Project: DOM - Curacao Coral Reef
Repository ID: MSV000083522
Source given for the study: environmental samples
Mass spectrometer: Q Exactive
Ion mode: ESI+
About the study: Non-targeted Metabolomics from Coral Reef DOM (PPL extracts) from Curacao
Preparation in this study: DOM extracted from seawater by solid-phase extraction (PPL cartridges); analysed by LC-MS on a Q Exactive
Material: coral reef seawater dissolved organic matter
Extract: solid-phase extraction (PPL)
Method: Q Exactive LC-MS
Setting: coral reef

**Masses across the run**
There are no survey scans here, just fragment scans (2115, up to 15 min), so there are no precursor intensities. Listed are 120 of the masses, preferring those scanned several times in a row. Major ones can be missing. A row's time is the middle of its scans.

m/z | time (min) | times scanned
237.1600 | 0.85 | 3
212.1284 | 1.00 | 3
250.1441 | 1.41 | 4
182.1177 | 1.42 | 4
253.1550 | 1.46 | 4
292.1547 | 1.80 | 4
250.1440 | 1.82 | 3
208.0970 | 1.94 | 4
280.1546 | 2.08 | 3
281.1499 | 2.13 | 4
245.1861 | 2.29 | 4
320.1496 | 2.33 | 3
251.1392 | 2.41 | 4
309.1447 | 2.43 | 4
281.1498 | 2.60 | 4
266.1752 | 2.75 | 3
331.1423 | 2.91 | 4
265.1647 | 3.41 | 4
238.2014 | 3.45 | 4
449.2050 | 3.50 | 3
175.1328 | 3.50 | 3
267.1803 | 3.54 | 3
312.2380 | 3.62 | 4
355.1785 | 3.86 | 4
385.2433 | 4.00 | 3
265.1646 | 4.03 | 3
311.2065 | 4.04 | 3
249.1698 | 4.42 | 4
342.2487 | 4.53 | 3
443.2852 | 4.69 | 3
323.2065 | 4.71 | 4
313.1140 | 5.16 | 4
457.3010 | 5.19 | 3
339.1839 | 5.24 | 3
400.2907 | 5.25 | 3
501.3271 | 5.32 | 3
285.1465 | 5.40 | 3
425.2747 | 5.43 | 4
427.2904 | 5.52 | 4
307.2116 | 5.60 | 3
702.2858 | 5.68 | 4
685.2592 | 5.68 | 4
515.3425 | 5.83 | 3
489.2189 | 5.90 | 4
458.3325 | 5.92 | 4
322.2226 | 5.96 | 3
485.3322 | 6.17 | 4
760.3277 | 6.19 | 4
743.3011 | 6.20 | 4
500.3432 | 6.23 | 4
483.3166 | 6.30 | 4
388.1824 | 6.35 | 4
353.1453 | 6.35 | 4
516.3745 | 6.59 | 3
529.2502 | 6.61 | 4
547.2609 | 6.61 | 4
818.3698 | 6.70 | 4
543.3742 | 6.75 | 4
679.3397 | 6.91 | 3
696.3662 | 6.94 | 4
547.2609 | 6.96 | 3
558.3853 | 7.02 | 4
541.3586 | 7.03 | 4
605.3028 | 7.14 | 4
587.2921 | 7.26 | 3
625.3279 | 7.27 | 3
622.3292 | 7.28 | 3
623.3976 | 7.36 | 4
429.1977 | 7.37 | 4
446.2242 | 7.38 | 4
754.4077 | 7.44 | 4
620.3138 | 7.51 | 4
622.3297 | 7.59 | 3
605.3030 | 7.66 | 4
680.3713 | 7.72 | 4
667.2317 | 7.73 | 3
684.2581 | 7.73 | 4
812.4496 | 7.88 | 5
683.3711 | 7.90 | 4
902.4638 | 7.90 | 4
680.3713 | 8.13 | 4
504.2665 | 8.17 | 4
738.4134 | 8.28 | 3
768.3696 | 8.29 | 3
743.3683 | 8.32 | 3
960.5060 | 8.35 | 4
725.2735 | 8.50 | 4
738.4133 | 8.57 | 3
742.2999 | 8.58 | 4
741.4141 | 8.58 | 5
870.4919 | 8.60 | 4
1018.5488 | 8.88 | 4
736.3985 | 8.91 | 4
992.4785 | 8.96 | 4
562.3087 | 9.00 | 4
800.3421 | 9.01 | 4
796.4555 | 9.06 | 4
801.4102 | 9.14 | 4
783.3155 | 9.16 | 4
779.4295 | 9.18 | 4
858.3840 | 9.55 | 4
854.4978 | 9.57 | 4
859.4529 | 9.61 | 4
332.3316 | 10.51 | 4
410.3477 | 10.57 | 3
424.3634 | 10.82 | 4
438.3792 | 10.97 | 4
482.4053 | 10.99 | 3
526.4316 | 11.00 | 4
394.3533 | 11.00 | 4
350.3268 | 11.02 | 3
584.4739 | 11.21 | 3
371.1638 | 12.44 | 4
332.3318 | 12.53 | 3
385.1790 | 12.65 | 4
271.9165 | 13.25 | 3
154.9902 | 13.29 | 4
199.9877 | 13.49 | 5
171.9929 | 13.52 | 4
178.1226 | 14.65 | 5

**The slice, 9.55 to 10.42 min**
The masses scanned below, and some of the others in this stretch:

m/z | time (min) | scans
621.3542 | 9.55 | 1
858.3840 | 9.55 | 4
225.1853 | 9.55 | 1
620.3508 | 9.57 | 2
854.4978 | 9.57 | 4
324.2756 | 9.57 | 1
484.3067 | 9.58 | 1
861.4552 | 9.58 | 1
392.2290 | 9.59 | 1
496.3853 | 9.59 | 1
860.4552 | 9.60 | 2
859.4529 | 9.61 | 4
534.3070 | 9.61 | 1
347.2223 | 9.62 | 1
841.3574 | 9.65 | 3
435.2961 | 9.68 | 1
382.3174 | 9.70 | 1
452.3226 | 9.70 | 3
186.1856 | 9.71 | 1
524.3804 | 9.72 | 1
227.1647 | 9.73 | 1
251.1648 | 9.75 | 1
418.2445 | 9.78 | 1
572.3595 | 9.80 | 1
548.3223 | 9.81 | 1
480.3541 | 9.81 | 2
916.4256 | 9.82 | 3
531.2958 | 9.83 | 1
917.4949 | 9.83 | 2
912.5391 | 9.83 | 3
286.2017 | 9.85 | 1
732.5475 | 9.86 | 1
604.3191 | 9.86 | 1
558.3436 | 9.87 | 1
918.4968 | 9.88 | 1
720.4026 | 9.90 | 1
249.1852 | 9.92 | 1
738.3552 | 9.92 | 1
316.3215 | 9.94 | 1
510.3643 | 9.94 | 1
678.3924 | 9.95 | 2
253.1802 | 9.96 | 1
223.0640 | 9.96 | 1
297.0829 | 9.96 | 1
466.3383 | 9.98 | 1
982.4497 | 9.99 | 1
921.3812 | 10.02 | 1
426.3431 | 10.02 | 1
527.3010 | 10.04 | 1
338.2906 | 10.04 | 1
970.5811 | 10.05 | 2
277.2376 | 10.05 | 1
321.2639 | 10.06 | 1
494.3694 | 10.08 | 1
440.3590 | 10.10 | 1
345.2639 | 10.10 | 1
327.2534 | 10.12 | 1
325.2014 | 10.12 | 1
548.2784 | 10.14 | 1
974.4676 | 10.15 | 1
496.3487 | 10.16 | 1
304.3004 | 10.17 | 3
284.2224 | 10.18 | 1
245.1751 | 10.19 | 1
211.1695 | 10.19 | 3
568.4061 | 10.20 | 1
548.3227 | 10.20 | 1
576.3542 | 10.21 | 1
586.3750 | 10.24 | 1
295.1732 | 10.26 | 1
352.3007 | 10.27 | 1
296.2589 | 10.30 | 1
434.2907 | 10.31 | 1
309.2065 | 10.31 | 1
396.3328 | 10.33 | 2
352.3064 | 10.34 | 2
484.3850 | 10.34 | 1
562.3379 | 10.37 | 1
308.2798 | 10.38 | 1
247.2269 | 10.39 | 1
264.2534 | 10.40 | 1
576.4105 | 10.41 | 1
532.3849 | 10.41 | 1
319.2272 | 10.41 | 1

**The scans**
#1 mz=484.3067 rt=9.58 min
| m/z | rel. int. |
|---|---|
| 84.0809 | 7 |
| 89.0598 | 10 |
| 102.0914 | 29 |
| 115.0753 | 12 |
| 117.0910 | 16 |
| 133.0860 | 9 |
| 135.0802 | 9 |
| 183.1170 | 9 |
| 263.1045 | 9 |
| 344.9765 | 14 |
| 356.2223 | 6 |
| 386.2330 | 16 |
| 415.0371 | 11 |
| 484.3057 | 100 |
Ion formula probably C29H42NO5+. This spectrum alone may not be enough to confirm it.
Assigned peaks:
  115.0753 C6H11O2+
  117.0910 C6H13O2+
  135.0802 C9H11O+
  183.1170 C14H15+
  356.2223 C22H30NO3+
  386.2330 C23H32NO4+ loss of C6H10O
  484.3057 C29H42NO5+ (precursor)

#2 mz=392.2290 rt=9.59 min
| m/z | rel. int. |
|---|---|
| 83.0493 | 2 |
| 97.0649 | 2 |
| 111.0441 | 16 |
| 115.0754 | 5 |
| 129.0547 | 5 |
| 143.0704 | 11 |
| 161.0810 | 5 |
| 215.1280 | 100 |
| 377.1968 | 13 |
Ion C18H34NO8+, likely [M+NH4]+ of C18H30O8; structure open.
Assigned peaks:
  111.0441 C6H7O2+
  115.0754 C6H11O2+
  129.0547 C6H9O3+
  143.0704 C7H11O3+
  161.0810 C7H13O4+
  215.1280 C11H19O4+

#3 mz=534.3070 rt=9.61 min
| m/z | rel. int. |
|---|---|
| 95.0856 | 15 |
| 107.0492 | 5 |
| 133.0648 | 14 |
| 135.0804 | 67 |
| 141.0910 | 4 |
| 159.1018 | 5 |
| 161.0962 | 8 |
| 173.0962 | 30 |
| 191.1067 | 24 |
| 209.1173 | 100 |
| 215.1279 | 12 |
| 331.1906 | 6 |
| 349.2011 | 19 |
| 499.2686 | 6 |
Ion C29H44NO8+, likely [M+NH4]+ of C29H40O8; structure open. Class: Benzene and substituted derivatives.
Assigned peaks:
  95.0856 C7H11+
  107.0492 C7H7O+
  133.0648 C9H9O+
  135.0804 C9H11O+
  141.0910 C8H13O2+
  159.1018 C8H15O3+
  161.0962 C11H13O+
  173.0962 C12H13O+
  191.1067 C12H15O2+
  209.1173 C12H17O3+
  215.1279 C11H19O4+
  331.1906 C20H27O4+
  349.2011 C20H29O5+
  499.2686 C29H39O7+ loss of H2O + NH3

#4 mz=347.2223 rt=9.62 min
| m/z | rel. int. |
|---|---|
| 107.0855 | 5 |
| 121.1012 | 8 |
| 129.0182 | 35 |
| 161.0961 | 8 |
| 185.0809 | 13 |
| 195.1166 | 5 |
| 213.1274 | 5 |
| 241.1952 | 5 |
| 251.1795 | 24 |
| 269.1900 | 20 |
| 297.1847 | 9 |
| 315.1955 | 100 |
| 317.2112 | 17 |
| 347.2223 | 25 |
Ion C21H31O4+, likely [M+H]+ of C21H30O4; structure open.
Assigned peaks:
  107.0855 C8H11+
  121.1012 C9H13+
  129.0182 C5H5O4+
  161.0961 C11H13O+
  185.0809 C9H13O4+
  213.1274 C15H17O+
  241.1952 C18H25+
  251.1795 C19H23+
  269.1900 C19H25O+ loss of C2H6O3
  297.1847 C20H25O2+
  315.1955 C20H27O3+ loss of CH4O
  317.2112 C20H29O3+ loss of CH2O
  347.2223 C21H31O4+ (precursor)

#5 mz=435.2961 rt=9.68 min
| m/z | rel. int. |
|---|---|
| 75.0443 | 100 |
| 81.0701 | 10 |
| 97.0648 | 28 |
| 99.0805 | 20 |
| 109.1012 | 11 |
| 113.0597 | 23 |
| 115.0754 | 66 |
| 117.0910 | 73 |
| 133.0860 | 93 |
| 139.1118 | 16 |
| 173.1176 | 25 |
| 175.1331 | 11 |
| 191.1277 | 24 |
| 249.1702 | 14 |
Composition C22H43O8+; not identified further. This ion alone may not settle the call.
Assigned peaks:
  75.0443 C3H7O2+
  81.0701 C6H9+
  97.0648 C6H9O+
  99.0805 C6H11O+
  109.1012 C8H13+
  113.0597 C6H9O2+
  115.0754 C6H11O2+
  117.0910 C6H13O2+
  133.0860 C6H13O3+
  139.1118 C9H15O+
  173.1176 C9H17O3+
  175.1331 C9H19O3+
  191.1277 C9H19O4+
  249.1702 C12H25O5+

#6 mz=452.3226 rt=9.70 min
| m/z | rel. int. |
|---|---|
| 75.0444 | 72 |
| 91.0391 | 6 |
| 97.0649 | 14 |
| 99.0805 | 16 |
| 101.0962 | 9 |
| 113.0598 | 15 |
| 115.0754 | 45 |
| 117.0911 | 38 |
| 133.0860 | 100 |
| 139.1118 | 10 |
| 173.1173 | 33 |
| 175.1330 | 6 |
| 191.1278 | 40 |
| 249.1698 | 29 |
Ion C22H46NO8+, likely [M+NH4]+ of C22H42O8; structure open.
Assigned peaks:
  75.0444 C3H7O2+
  91.0391 C3H7O3+
  97.0649 C6H9O+
  99.0805 C6H11O+
  101.0962 C6H13O+
  113.0598 C6H9O2+
  115.0754 C6H11O2+
  117.0911 C6H13O2+
  133.0860 C6H13O3+
  139.1118 C9H15O+
  173.1173 C9H17O3+
  175.1330 C9H19O3+
  191.1278 C9H19O4+
  249.1698 C12H25O5+

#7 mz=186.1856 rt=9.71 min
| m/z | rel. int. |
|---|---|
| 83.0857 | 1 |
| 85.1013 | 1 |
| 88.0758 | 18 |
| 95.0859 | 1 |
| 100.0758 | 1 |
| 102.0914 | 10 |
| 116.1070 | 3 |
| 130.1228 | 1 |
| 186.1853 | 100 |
Composition C11H24NO+; not identified further.
Assigned peaks:
  83.0857 C6H11+
  85.1013 C6H13+
  88.0758 C4H10NO+ loss of C7H14
  95.0859 C7H11+
  100.0758 C5H10NO+ loss of C6H14
  102.0914 C5H12NO+ loss of C6H12
  116.1070 C6H14NO+ loss of C5H10
  130.1228 C7H16NO+ loss of C4H8
  186.1853 C11H24NO+ (precursor)

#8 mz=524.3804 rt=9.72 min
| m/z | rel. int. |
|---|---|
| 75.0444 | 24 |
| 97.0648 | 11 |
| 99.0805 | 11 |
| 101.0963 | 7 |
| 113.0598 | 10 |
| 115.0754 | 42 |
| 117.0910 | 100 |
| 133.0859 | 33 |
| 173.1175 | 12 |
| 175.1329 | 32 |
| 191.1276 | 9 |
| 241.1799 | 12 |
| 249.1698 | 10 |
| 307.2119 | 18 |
Ion C26H54NO9+, likely [M+NH4]+ of C26H50O9; structure open.
Assigned peaks:
  75.0444 C3H7O2+
  97.0648 C6H9O+
  99.0805 C6H11O+
  101.0963 C6H13O+
  113.0598 C6H9O2+
  115.0754 C6H11O2+
  117.0910 C6H13O2+
  133.0859 C6H13O3+
  173.1175 C9H17O3+
  175.1329 C9H19O3+
  191.1276 C9H19O4+
  241.1799 C14H25O3+
  249.1698 C12H25O5+
  307.2119 C15H31O6+

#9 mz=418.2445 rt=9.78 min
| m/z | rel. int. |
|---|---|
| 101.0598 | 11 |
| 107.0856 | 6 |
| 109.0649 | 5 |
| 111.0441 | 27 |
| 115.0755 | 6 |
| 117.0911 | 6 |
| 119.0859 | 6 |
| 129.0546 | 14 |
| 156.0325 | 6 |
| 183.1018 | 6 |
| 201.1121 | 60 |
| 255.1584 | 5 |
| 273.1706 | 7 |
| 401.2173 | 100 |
Composition C20H36NO8+; not identified further.
Assigned peaks:
  101.0598 C5H9O2+
  107.0856 C8H11+
  109.0649 C7H9O+
  111.0441 C6H7O2+
  115.0755 C6H11O2+
  117.0911 C6H13O2+
  119.0859 C9H11+
  129.0546 C6H9O3+
  183.1018 C10H15O3+
  201.1121 C10H17O4+
  255.1584 C14H23O4+
  273.1706 C14H25O5+
  401.2173 C20H33O8+ loss of NH3

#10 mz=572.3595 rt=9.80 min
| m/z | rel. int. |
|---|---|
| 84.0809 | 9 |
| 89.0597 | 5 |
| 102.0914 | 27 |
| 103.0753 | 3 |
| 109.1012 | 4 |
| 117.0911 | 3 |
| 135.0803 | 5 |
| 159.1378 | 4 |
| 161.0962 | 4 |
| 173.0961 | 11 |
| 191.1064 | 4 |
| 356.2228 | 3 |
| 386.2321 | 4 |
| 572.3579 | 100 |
Ion formula probably C33H50NO7+.
Assigned peaks:
  84.0809 C5H10N+
  102.0914 C5H12NO+
  103.0753 C5H11O2+
  109.1012 C8H13+
  117.0911 C6H13O2+
  135.0803 C9H11O+
  159.1378 C9H19O2+
  161.0962 C11H13O+
  173.0961 C12H13O+
  191.1064 C12H15O2+
  356.2228 C22H30NO3+
  386.2321 C23H32NO4+
  572.3579 C33H50NO7+ (precursor)

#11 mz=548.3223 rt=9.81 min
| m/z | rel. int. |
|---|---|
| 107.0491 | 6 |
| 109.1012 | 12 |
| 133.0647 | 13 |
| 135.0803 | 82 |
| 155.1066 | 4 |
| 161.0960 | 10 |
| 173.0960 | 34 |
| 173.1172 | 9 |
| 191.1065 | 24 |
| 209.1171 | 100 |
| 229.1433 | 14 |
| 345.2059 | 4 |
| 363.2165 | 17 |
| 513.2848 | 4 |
Ion C30H46NO8+, likely [M+NH4]+ of C30H42O8; structure open. Class: Benzene and substituted derivatives.
Assigned peaks:
  107.0491 C7H7O+
  109.1012 C8H13+
  133.0647 C9H9O+
  135.0803 C9H11O+
  161.0960 C11H13O+
  173.0960 C12H13O+
  173.1172 C9H17O3+
  191.1065 C12H15O2+
  209.1171 C12H17O3+
  229.1433 C12H21O4+
  345.2059 C21H29O4+
  363.2165 C21H31O5+

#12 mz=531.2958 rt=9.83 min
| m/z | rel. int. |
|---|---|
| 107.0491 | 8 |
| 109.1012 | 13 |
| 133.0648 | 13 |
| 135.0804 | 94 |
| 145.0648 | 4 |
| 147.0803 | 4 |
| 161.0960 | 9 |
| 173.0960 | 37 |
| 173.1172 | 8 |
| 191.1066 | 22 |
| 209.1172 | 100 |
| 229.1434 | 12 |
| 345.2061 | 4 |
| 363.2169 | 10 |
Appears at about the same time as scan 11, and together they fit one molecule, C30H42O8, as [M+NH4]+ there and [M+H]+ here. That would make the ion C30H43O8+.
Assigned peaks:
  107.0491 C7H7O+
  109.1012 C8H13+
  133.0648 C9H9O+
  135.0804 C9H11O+
  161.0960 C11H13O+
  173.0960 C12H13O+
  173.1172 C9H17O3+
  191.1066 C12H15O2+
  209.1172 C12H17O3+
  229.1434 C12H21O4+
  363.2169 C21H31O5+

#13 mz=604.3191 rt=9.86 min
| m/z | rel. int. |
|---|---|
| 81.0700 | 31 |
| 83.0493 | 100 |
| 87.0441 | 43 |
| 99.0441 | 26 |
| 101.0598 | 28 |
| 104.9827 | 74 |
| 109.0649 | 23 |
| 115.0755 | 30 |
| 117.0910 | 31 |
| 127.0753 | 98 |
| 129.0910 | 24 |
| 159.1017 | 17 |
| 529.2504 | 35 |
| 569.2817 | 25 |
Precursor loses H2O + NH3 to 569.2817. Fragments with one fitting formula: 159.1017 C8H15O3+, 117.0910 C6H13O2+, 115.0755 C6H11O2+, 109.0649 C7H9O+, 101.0598 C5H9O2+, 99.0441 C5H7O2+, 87.0441 C4H7O2+, 83.0493 C5H7O+, 81.0700 C6H9+.

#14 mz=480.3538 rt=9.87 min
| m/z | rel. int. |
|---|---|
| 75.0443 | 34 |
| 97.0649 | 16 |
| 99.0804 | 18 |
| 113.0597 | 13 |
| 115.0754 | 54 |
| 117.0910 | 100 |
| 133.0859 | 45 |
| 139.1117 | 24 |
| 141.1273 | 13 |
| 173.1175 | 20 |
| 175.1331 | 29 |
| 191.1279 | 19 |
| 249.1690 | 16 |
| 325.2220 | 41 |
Ion formula probably C24H50NO8+.
Assigned peaks:
  75.0443 C3H7O2+
  97.0649 C6H9O+
  99.0804 C6H11O+
  113.0597 C6H9O2+
  115.0754 C6H11O2+
  117.0910 C6H13O2+
  133.0859 C6H13O3+
  139.1117 C9H15O+
  141.1273 C9H17O+
  173.1175 C9H17O3+
  175.1331 C9H19O3+
  191.1279 C9H19O4+
  249.1690 C12H25O5+
  325.2220 C15H33O7+

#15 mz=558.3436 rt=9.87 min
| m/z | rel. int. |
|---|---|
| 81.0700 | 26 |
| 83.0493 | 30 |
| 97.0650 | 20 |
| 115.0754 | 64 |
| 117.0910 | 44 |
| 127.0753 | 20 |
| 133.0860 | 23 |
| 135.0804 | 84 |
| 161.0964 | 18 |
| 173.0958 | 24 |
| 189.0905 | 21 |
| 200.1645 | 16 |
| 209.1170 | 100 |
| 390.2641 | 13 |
Ion formula probably C32H48NO7+.
Assigned peaks:
  81.0700 C6H9+
  83.0493 C5H7O+
  97.0650 C6H9O+
  115.0754 C6H11O2+
  117.0910 C6H13O2+
  127.0753 C7H11O2+
  135.0804 C9H11O+
  161.0964 C11H13O+
  173.0958 C12H13O+
  189.0905 C12H13O2+
  200.1645 C11H22NO2+
  209.1170 C12H17O3+
  390.2641 C23H36NO4+

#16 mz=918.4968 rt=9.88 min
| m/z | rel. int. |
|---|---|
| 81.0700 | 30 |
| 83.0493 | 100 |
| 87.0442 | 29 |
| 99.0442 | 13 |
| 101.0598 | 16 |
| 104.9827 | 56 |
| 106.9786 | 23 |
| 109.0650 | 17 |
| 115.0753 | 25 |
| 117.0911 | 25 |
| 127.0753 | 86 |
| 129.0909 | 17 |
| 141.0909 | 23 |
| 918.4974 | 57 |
Fragments with one fitting formula: 117.0911 C6H13O2+, 109.0650 C7H9O+, 101.0598 C5H9O2+, 99.0442 C5H7O2+, 87.0442 C4H7O2+, 83.0493 C5H7O+, 81.0700 C6H9+.

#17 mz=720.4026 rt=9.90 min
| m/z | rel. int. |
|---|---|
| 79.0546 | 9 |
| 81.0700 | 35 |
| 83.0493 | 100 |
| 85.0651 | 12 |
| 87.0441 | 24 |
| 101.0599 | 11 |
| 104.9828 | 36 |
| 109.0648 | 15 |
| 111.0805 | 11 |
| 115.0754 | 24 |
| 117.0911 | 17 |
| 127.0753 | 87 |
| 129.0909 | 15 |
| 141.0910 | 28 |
Fragments with one fitting formula: 117.0911 C6H13O2+, 115.0754 C6H11O2+, 111.0805 C7H11O+, 109.0648 C7H9O+, 101.0599 C5H9O2+, 87.0441 C4H7O2+, 85.0651 C5H9O+, 83.0493 C5H7O+, 81.0700 C6H9+, 79.0546 C6H7+.

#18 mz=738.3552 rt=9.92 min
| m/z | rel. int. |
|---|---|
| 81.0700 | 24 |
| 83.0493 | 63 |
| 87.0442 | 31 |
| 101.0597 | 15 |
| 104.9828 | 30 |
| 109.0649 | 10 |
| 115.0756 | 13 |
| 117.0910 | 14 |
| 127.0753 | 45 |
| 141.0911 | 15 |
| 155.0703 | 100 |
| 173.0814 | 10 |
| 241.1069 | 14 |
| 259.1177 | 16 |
Ion C33H56NO17+, likely [M+NH4]+ of C33H52O17; structure open. Class: Carboxylic acids and derivatives. This scan alone may not settle the call.
Assigned peaks:
  81.0700 C6H9+
  83.0493 C5H7O+
  87.0442 C4H7O2+
  101.0597 C5H9O2+
  104.9828 C2HO5+
  109.0649 C7H9O+
  115.0756 C6H11O2+
  117.0910 C6H13O2+
  127.0753 C7H11O2+
  141.0911 C8H13O2+
  155.0703 C8H11O3+
  173.0814 C8H13O4+
  241.1069 C12H17O5+
  259.1177 C12H19O6+

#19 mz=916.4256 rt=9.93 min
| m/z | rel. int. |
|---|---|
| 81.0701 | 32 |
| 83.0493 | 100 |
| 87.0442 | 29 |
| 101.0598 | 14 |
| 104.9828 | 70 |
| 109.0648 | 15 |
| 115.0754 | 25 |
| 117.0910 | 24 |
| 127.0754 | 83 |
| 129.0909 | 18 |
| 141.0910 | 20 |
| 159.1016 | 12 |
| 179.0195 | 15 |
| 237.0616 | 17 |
Fragments with one fitting formula: 159.1016 C8H15O3+, 141.0910 C8H13O2+, 127.0754 C7H11O2+, 117.0910 C6H13O2+, 115.0754 C6H11O2+, 109.0648 C7H9O+, 101.0598 C5H9O2+, 87.0442 C4H7O2+, 83.0493 C5H7O+, 81.0701 C6H9+.

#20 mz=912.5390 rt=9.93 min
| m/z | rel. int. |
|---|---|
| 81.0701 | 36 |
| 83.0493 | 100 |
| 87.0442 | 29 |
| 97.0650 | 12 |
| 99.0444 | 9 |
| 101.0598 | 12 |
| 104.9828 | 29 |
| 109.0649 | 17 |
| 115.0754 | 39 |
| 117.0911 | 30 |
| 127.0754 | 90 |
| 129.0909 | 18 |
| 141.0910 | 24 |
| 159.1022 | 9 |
Fragments with one fitting formula: 159.1022 C8H15O3+, 141.0910 C8H13O2+, 127.0754 C7H11O2+, 117.0911 C6H13O2+, 115.0754 C6H11O2+, 109.0649 C7H9O+, 101.0598 C5H9O2+, 99.0444 C5H7O2+, 97.0650 C6H9O+, 87.0442 C4H7O2+, 83.0493 C5H7O+, 81.0701 C6H9+.

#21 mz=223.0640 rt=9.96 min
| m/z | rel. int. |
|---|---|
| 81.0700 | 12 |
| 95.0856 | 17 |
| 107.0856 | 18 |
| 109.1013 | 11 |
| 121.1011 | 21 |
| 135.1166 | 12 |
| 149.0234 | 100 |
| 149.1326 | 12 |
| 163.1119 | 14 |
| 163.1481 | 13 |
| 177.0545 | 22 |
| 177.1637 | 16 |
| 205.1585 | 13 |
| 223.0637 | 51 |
Fragments with one fitting formula: 107.0856 C8H11+, 95.0856 C7H11+, 81.0700 C6H9+.

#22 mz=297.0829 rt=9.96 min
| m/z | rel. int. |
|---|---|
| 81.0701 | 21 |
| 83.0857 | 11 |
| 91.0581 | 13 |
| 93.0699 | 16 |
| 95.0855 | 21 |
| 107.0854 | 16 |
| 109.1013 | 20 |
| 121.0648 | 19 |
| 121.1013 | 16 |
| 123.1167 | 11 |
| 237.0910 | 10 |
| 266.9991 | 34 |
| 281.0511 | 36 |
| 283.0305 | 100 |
Reads as metal adduct ion.

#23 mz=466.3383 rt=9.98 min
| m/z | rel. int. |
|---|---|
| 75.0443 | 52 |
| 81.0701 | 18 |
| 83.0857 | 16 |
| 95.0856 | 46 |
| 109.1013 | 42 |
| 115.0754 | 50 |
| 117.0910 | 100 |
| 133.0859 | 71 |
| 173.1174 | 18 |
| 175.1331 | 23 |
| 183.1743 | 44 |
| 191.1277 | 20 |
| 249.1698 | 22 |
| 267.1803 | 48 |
Ion C23H48NO8+, likely [M+NH4]+ of C23H44O8; structure open.
Assigned peaks:
  75.0443 C3H7O2+
  81.0701 C6H9+
  83.0857 C6H11+
  95.0856 C7H11+
  109.1013 C8H13+
  115.0754 C6H11O2+
  117.0910 C6H13O2+
  133.0859 C6H13O3+
  173.1174 C9H17O3+
  175.1331 C9H19O3+
  183.1743 C12H23O+
  191.1277 C9H19O4+
  249.1698 C12H25O5+
  267.1803 C12H27O6+

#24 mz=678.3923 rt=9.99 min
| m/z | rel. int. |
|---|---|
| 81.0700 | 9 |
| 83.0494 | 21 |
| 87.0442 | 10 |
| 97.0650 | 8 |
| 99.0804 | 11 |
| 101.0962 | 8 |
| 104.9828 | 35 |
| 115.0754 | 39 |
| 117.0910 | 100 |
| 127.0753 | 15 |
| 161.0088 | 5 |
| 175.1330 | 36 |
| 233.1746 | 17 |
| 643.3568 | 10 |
Precursor loses H2O + NH3 to 643.3568. Fragments with one fitting formula: 117.0910 C6H13O2+, 115.0754 C6H11O2+, 101.0962 C6H13O+, 99.0804 C6H11O+, 97.0650 C6H9O+, 87.0442 C4H7O2+, 83.0494 C5H7O+, 81.0700 C6H9+.

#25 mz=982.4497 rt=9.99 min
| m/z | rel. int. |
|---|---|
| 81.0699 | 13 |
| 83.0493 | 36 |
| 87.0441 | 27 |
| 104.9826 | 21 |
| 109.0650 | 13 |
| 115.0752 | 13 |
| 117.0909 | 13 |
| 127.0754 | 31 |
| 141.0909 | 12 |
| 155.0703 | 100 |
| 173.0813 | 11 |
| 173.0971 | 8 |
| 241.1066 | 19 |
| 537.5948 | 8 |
Ion C44H72NO23+, likely [M+NH4]+ of C44H68O23; structure open. This scan alone may not settle the call.
Assigned peaks:
  81.0699 C6H9+
  83.0493 C5H7O+
  87.0441 C4H7O2+
  104.9826 C2HO5+
  109.0650 C7H9O+
  115.0752 C6H11O2+
  117.0909 C6H13O2+
  127.0754 C7H11O2+
  141.0909 C8H13O2+
  155.0703 C8H11O3+
  173.0813 C8H13O4+
  173.0971 C12H13O+
  241.1066 C12H17O5+
Ranked candidates for C44H68O23 [M+NH4]+:
  CC(O)CC(=O)OC(C)CC(=O)OC(C)CC(=O)OC(C)CC(=O)OC(C)CC(=O)OC(C)CC(=O)OC(C)CC(=O)OC(C)CC(=O)OC(C)CC(=O)OC(C)CC(=O)OC(C)CC(=O)O (in silico) (0.16)
  not listed (0.84)

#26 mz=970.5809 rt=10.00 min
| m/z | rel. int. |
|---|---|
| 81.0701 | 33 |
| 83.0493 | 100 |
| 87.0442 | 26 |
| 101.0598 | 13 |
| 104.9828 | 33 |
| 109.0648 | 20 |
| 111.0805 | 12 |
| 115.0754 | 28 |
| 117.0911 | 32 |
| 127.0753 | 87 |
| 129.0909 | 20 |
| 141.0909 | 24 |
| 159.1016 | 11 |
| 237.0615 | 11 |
Fragments with one fitting formula: 159.1016 C8H15O3+, 117.0911 C6H13O2+, 115.0754 C6H11O2+, 111.0805 C7H11O+, 109.0648 C7H9O+, 101.0598 C5H9O2+, 87.0442 C4H7O2+, 83.0493 C5H7O+, 81.0701 C6H9+.

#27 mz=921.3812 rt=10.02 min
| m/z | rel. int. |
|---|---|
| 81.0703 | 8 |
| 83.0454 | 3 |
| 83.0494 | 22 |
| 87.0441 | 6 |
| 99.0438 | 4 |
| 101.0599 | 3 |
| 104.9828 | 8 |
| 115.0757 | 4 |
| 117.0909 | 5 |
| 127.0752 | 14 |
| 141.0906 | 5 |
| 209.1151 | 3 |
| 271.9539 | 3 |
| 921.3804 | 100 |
Fragments with one fitting formula: 115.0757 C6H11O2+, 101.0599 C5H9O2+, 87.0441 C4H7O2+, 83.0494 C5H7O+, 81.0703 C6H9+.

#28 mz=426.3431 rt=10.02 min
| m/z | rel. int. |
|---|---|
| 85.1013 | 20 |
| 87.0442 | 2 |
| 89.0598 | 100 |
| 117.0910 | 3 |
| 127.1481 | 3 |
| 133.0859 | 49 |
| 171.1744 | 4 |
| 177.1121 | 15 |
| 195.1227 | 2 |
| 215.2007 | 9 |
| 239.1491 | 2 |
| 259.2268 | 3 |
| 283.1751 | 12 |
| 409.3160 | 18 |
[M+NH4]+ of C21H44O7; best candidate, uncertain: CCCCCCCCCOCCOCCOCCOCCOCCOCCO. Class: Organooxygen compounds.
Assigned peaks:
  85.1013 C6H13+
  89.0598 C4H9O2+
  133.0859 C6H13O3+
  171.1744 C11H23O+
  177.1121 C8H17O4+
  215.2007 C13H27O2+
  283.1751 C12H27O7+
  409.3160 C21H45O7+ loss of NH3
Ranked candidates for C21H44O7 [M+NH4]+:
  CCCCCCCCCOCCOCCOCCOCCOCCOCCO (0.66)
  not listed (0.34)

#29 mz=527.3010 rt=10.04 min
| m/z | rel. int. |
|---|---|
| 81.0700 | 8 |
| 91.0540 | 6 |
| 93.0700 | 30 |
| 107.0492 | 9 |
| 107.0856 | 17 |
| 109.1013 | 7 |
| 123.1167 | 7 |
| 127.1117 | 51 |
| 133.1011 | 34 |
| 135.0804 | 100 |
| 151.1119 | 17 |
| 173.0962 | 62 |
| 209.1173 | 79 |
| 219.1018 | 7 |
Ion formula probably C31H43O7+.
Assigned peaks:
  81.0700 C6H9+
  91.0540 C7H7+
  93.0700 C7H9+
  107.0492 C7H7O+
  107.0856 C8H11+
  109.1013 C8H13+
  123.1167 C9H15+
  127.1117 C8H15O+
  133.1011 C10H13+
  135.0804 C9H11O+
  151.1119 C10H15O+
  173.0962 C12H13O+
  209.1173 C12H17O3+
  219.1018 C13H15O3+

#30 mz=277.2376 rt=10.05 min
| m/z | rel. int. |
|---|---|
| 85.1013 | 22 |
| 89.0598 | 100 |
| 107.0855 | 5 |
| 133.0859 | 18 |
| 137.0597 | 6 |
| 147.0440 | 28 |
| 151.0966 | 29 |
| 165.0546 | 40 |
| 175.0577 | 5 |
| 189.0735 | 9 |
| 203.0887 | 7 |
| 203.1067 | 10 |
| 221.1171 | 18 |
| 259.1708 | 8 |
[M+H]+ of C15H32O4; best candidate, uncertain: 2-[2-(2-nonoxyethoxy)ethoxy]ethanol, CCCCCCCCCOCCOCCOCCO. Class: Organooxygen compounds.
Assigned peaks:
  85.1013 C6H13+
  107.0855 C8H11+
  151.0966 C6H15O4+
Ranked candidates for C15H32O4 [M+H]+:
  2-[2-(2-nonoxyethoxy)ethoxy]ethanol, CCCCCCCCCOCCOCCOCCO (0.59)
  not listed (0.41)

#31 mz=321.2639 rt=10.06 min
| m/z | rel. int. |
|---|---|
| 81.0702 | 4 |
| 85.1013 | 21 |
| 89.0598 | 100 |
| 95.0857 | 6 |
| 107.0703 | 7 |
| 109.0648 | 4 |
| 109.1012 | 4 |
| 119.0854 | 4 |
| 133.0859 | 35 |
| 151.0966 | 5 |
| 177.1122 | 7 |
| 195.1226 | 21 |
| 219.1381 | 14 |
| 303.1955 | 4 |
Tentatively 2-[2-[2-(2-nonoxyethoxy)ethoxy]ethoxy]ethanol, CCCCCCCCCOCCOCCOCCOCCO or a related isomer (C17H36O5, [M+H]+). Class: Organooxygen compounds.
Assigned peaks:
  81.0702 C6H9+
  85.1013 C6H13+
  95.0857 C7H11+
  107.0703 C4H11O3+
  109.0648 C7H9O+
  109.1012 C8H13+
  119.0854 C9H11+
  151.0966 C6H15O4+
  195.1226 C8H19O5+
Ranked candidates for C17H36O5 [M+H]+:
  2-[2-[2-(2-nonoxyethoxy)ethoxy]ethoxy]ethanol, CCCCCCCCCOCCOCCOCCOCCO (0.20)
  not listed (0.80)

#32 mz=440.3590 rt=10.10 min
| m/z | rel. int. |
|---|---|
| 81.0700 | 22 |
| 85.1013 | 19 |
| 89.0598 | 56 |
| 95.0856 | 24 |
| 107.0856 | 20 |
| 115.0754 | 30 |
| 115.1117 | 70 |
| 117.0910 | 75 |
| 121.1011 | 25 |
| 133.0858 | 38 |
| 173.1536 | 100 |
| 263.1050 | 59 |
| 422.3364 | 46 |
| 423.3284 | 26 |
Fragments with one fitting formula: 121.1011 C9H13+, 117.0910 C6H13O2+, 115.0754 C6H11O2+, 107.0856 C8H11+, 95.0856 C7H11+, 89.0598 C4H9O2+, 85.1013 C6H13+, 81.0700 C6H9+. Often a marker: 89.0598 (polyethylene glycol unit); isomers are possible.

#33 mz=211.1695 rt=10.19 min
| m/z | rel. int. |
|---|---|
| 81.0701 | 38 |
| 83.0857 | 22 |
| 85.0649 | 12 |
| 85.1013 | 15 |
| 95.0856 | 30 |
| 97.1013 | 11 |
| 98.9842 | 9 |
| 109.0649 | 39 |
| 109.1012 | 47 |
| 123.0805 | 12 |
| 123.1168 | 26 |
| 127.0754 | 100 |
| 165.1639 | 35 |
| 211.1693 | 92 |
Ion C13H23O2+, likely [M+H]+ of C13H22O2; structure open.
Assigned peaks:
  81.0701 C6H9+
  83.0857 C6H11+
  85.0649 C5H9O+
  85.1013 C6H13+
  95.0856 C7H11+
  97.1013 C7H13+
  109.0649 C7H9O+
  109.1012 C8H13+
  123.0805 C8H11O+ loss of C5H12O
  123.1168 C9H15+ loss of C4H8O2
  127.0754 C7H11O2+ loss of C6H12
  165.1639 C12H21+ loss of CH2O2
  211.1693 C13H23O2+ (precursor)
Ranked candidates for C13H22O2 [M+H]+:
  2-heptyl-3,4-dimethyl-2H-furan-5-one, CCCCCCCC1OC(=O)C(C)=C1C (0.17)
  5-methyl-3-(5-methylheptyl)furan-2(5H)-one, CCC(C)CCCCC1=CC(C)OC1=O (0.04)
  3-nonylideneoxolan-2-one, CCCCCCCCC=C1CCOC1=O (0.03)
  not listed (0.76)

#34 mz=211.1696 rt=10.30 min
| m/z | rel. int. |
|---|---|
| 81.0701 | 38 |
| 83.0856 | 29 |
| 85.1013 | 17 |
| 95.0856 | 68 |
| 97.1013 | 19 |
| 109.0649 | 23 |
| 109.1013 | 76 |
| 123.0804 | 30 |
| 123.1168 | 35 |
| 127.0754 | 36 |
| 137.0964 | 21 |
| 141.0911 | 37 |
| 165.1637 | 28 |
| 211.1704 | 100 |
Composition C13H23O2+; not identified further.
Assigned peaks:
  81.0701 C6H9+
  83.0856 C6H11+
  85.1013 C6H13+
  95.0856 C7H11+
  97.1013 C7H13+
  109.0649 C7H9O+
  109.1013 C8H13+
  123.0804 C8H11O+ loss of C5H12O
  123.1168 C9H15+ loss of C4H8O2
  127.0754 C7H11O2+ loss of C6H12
  137.0964 C9H13O+ loss of C4H10O
  141.0911 C8H13O2+ loss of C5H10
  165.1637 C12H21+ loss of CH2O2
  211.1704 C13H23O2+ (precursor)

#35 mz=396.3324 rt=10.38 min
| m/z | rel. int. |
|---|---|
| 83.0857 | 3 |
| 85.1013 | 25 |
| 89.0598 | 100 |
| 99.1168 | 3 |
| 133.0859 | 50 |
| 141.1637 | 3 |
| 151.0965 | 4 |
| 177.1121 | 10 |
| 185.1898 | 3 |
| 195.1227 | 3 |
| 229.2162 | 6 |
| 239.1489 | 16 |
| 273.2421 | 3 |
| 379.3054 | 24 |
Tentatively 2-[2-[2-[2-(2-decoxyethoxy)ethoxy]ethoxy]ethoxy]ethanol, CCCCCCCCCCOCCOCCOCCOCCOCCO or a related isomer (C20H42O6, [M+NH4]+). Class: Organooxygen compounds.
Assigned peaks:
  85.1013 C6H13+
  89.0598 C4H9O2+
  133.0859 C6H13O3+
  177.1121 C8H17O4+
  239.1489 C10H23O6+
  379.3054 C20H43O6+ loss of NH3

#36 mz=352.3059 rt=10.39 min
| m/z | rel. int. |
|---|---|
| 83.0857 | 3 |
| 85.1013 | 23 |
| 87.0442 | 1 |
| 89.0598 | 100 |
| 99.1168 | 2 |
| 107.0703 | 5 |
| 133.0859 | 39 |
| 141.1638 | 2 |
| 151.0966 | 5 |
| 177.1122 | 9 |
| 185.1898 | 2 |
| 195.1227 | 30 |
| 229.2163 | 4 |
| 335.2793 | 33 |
Ion C18H42NO5+, likely [M+NH4]+ of C18H38O5; structure open. Class: Organooxygen compounds.
Assigned peaks:
  85.1013 C6H13+
  107.0703 C4H11O3+
  151.0966 C6H15O4+
  195.1227 C8H19O5+
  335.2793 C18H39O5+ loss of NH3
Ranked candidates for C18H38O5 [M+NH4]+:
  2-[2-[2-(2-decoxyethoxy)ethoxy]ethoxy]ethanol, CCCCCCCCCCOCCOCCOCCOCCO (0.37)
  2-[2-[2-[2-(8-methylnonoxy)ethoxy]ethoxy]ethoxy]ethanol, CC(C)CCCCCCCOCCOCCOCCOCCO (0.05)
  not listed (0.58)

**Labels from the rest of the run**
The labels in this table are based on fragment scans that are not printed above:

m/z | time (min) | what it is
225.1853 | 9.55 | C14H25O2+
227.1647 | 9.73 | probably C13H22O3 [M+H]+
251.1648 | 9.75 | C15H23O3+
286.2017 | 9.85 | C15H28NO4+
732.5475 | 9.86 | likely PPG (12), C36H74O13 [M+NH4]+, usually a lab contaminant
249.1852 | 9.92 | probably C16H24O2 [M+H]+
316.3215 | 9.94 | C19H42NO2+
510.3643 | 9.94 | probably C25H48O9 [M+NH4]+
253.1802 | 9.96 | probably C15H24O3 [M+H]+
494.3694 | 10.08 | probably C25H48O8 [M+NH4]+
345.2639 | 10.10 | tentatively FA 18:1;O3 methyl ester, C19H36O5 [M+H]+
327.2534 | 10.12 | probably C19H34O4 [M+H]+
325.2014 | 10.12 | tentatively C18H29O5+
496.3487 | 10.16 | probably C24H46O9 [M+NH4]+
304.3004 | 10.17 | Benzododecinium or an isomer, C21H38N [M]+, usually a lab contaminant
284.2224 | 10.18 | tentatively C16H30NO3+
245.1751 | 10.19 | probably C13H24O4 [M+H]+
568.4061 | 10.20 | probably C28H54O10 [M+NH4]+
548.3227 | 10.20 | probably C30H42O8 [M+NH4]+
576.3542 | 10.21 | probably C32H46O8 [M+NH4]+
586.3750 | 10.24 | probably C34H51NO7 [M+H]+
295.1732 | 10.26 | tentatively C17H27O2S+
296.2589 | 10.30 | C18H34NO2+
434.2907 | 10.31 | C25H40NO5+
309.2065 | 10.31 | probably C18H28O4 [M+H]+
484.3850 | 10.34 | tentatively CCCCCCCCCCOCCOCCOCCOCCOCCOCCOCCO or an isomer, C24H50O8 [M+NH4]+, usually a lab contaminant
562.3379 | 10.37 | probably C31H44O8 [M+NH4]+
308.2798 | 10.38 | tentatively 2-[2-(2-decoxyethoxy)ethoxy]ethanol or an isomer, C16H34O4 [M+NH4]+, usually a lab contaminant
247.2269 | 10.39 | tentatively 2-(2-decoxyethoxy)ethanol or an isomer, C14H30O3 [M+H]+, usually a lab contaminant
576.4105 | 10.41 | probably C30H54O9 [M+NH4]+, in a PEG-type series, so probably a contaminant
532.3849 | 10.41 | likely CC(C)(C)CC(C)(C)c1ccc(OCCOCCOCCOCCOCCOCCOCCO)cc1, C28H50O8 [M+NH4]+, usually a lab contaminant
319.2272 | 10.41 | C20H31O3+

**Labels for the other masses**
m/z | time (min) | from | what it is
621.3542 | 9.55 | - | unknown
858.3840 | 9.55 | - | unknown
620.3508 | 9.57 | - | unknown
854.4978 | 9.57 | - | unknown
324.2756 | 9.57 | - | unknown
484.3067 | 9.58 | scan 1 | tentatively C29H42NO5+
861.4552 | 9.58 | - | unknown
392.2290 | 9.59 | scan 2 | probably C18H30O8 [M+NH4]+
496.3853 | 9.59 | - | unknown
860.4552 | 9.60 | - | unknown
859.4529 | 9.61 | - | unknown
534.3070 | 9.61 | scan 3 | probably C29H40O8 [M+NH4]+
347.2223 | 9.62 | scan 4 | probably C21H30O4 [M+H]+
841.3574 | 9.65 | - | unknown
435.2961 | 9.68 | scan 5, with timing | probably [M+H]+ of the molecule that gives 452.3226 (C22H42O8)
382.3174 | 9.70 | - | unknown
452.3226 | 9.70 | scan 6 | probably C22H42O8 [M+NH4]+
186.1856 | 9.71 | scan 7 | C11H24NO+
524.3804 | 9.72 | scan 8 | probably C26H50O9 [M+NH4]+
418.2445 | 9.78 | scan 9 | C20H36NO8+
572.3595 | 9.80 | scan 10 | tentatively C33H50NO7+
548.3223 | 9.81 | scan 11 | probably C30H42O8 [M+NH4]+
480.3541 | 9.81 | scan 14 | tentatively C24H50NO8+
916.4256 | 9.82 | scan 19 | unknown
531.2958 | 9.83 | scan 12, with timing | probably [M+H]+ of the molecule that gives 548.3223 (C30H42O8)
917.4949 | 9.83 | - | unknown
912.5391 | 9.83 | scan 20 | unknown
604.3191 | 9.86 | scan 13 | unknown
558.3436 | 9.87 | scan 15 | tentatively C32H48NO7+
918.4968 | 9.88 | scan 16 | unknown
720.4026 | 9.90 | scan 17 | unknown
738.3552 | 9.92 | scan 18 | probably C33H52O17 [M+NH4]+
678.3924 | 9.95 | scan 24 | unknown
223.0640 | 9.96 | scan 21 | unknown
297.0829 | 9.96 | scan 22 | probably a metal adduct ion
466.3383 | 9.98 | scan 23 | probably C23H44O8 [M+NH4]+
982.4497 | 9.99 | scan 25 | probably C44H68O23 [M+NH4]+
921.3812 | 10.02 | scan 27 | unknown
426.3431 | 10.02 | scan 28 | tentatively CCCCCCCCCOCCOCCOCCOCCOCCOCCO, C21H44O7 [M+NH4]+, usually a lab contaminant
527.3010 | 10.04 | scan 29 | tentatively C31H43O7+
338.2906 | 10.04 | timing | probably [M+NH4]+ of the molecule that gives 321.2639 (C17H36O5), usually a lab contaminant
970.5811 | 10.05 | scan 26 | unknown
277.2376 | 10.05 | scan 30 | tentatively 2-[2-(2-nonoxyethoxy)ethoxy]ethanol, C15H32O4 [M+H]+, usually a lab contaminant
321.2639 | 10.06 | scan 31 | tentatively 2-[2-[2-(2-nonoxyethoxy)ethoxy]ethoxy]ethanol or an isomer, C17H36O5 [M+H]+, usually a lab contaminant
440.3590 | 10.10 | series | likely a PEG-type polymer or detergent, in a series with steps of C2H4O
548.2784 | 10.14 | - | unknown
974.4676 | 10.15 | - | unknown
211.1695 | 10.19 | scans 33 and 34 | probably C13H22O2 [M+H]+
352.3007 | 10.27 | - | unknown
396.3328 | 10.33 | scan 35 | tentatively 2-[2-[2-[2-(2-decoxyethoxy)ethoxy]ethoxy]ethoxy]ethanol or an isomer, C20H42O6 [M+NH4]+, usually a lab contaminant
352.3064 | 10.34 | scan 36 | probably C18H38O5 [M+NH4]+, in a PEG-type series, so probably a contaminant
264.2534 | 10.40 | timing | probably [M+NH4]+ of the molecule that gives 247.2269 (tentatively 2-(2-decoxyethoxy)ethanol or an isomer), usually a lab contaminant

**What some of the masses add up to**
- At 9.70 min, 2 masses probably come from one molecule, C22H42O8: 452.3226 [M+NH4]+ and 435.2961 [M+H]+.
- At 9.81 min, 2 masses probably come from one molecule, C30H42O8: 548.3223 [M+NH4]+ and 531.2958 [M+H]+.
- At 10.06 min, 2 masses probably come from one molecule, tentatively 2-[2-[2-(2-nonoxyethoxy)ethoxy]ethoxy]ethanol or an isomer (C17H36O5), usually a lab contaminant: 321.2639 [M+H]+ and 338.2906 [M+NH4]+.
- At 10.39 min, 2 masses probably come from one molecule, tentatively 2-(2-decoxyethoxy)ethanol or an isomer (C14H30O3), usually a lab contaminant: 247.2269 [M+H]+ and 264.2534 [M+NH4]+.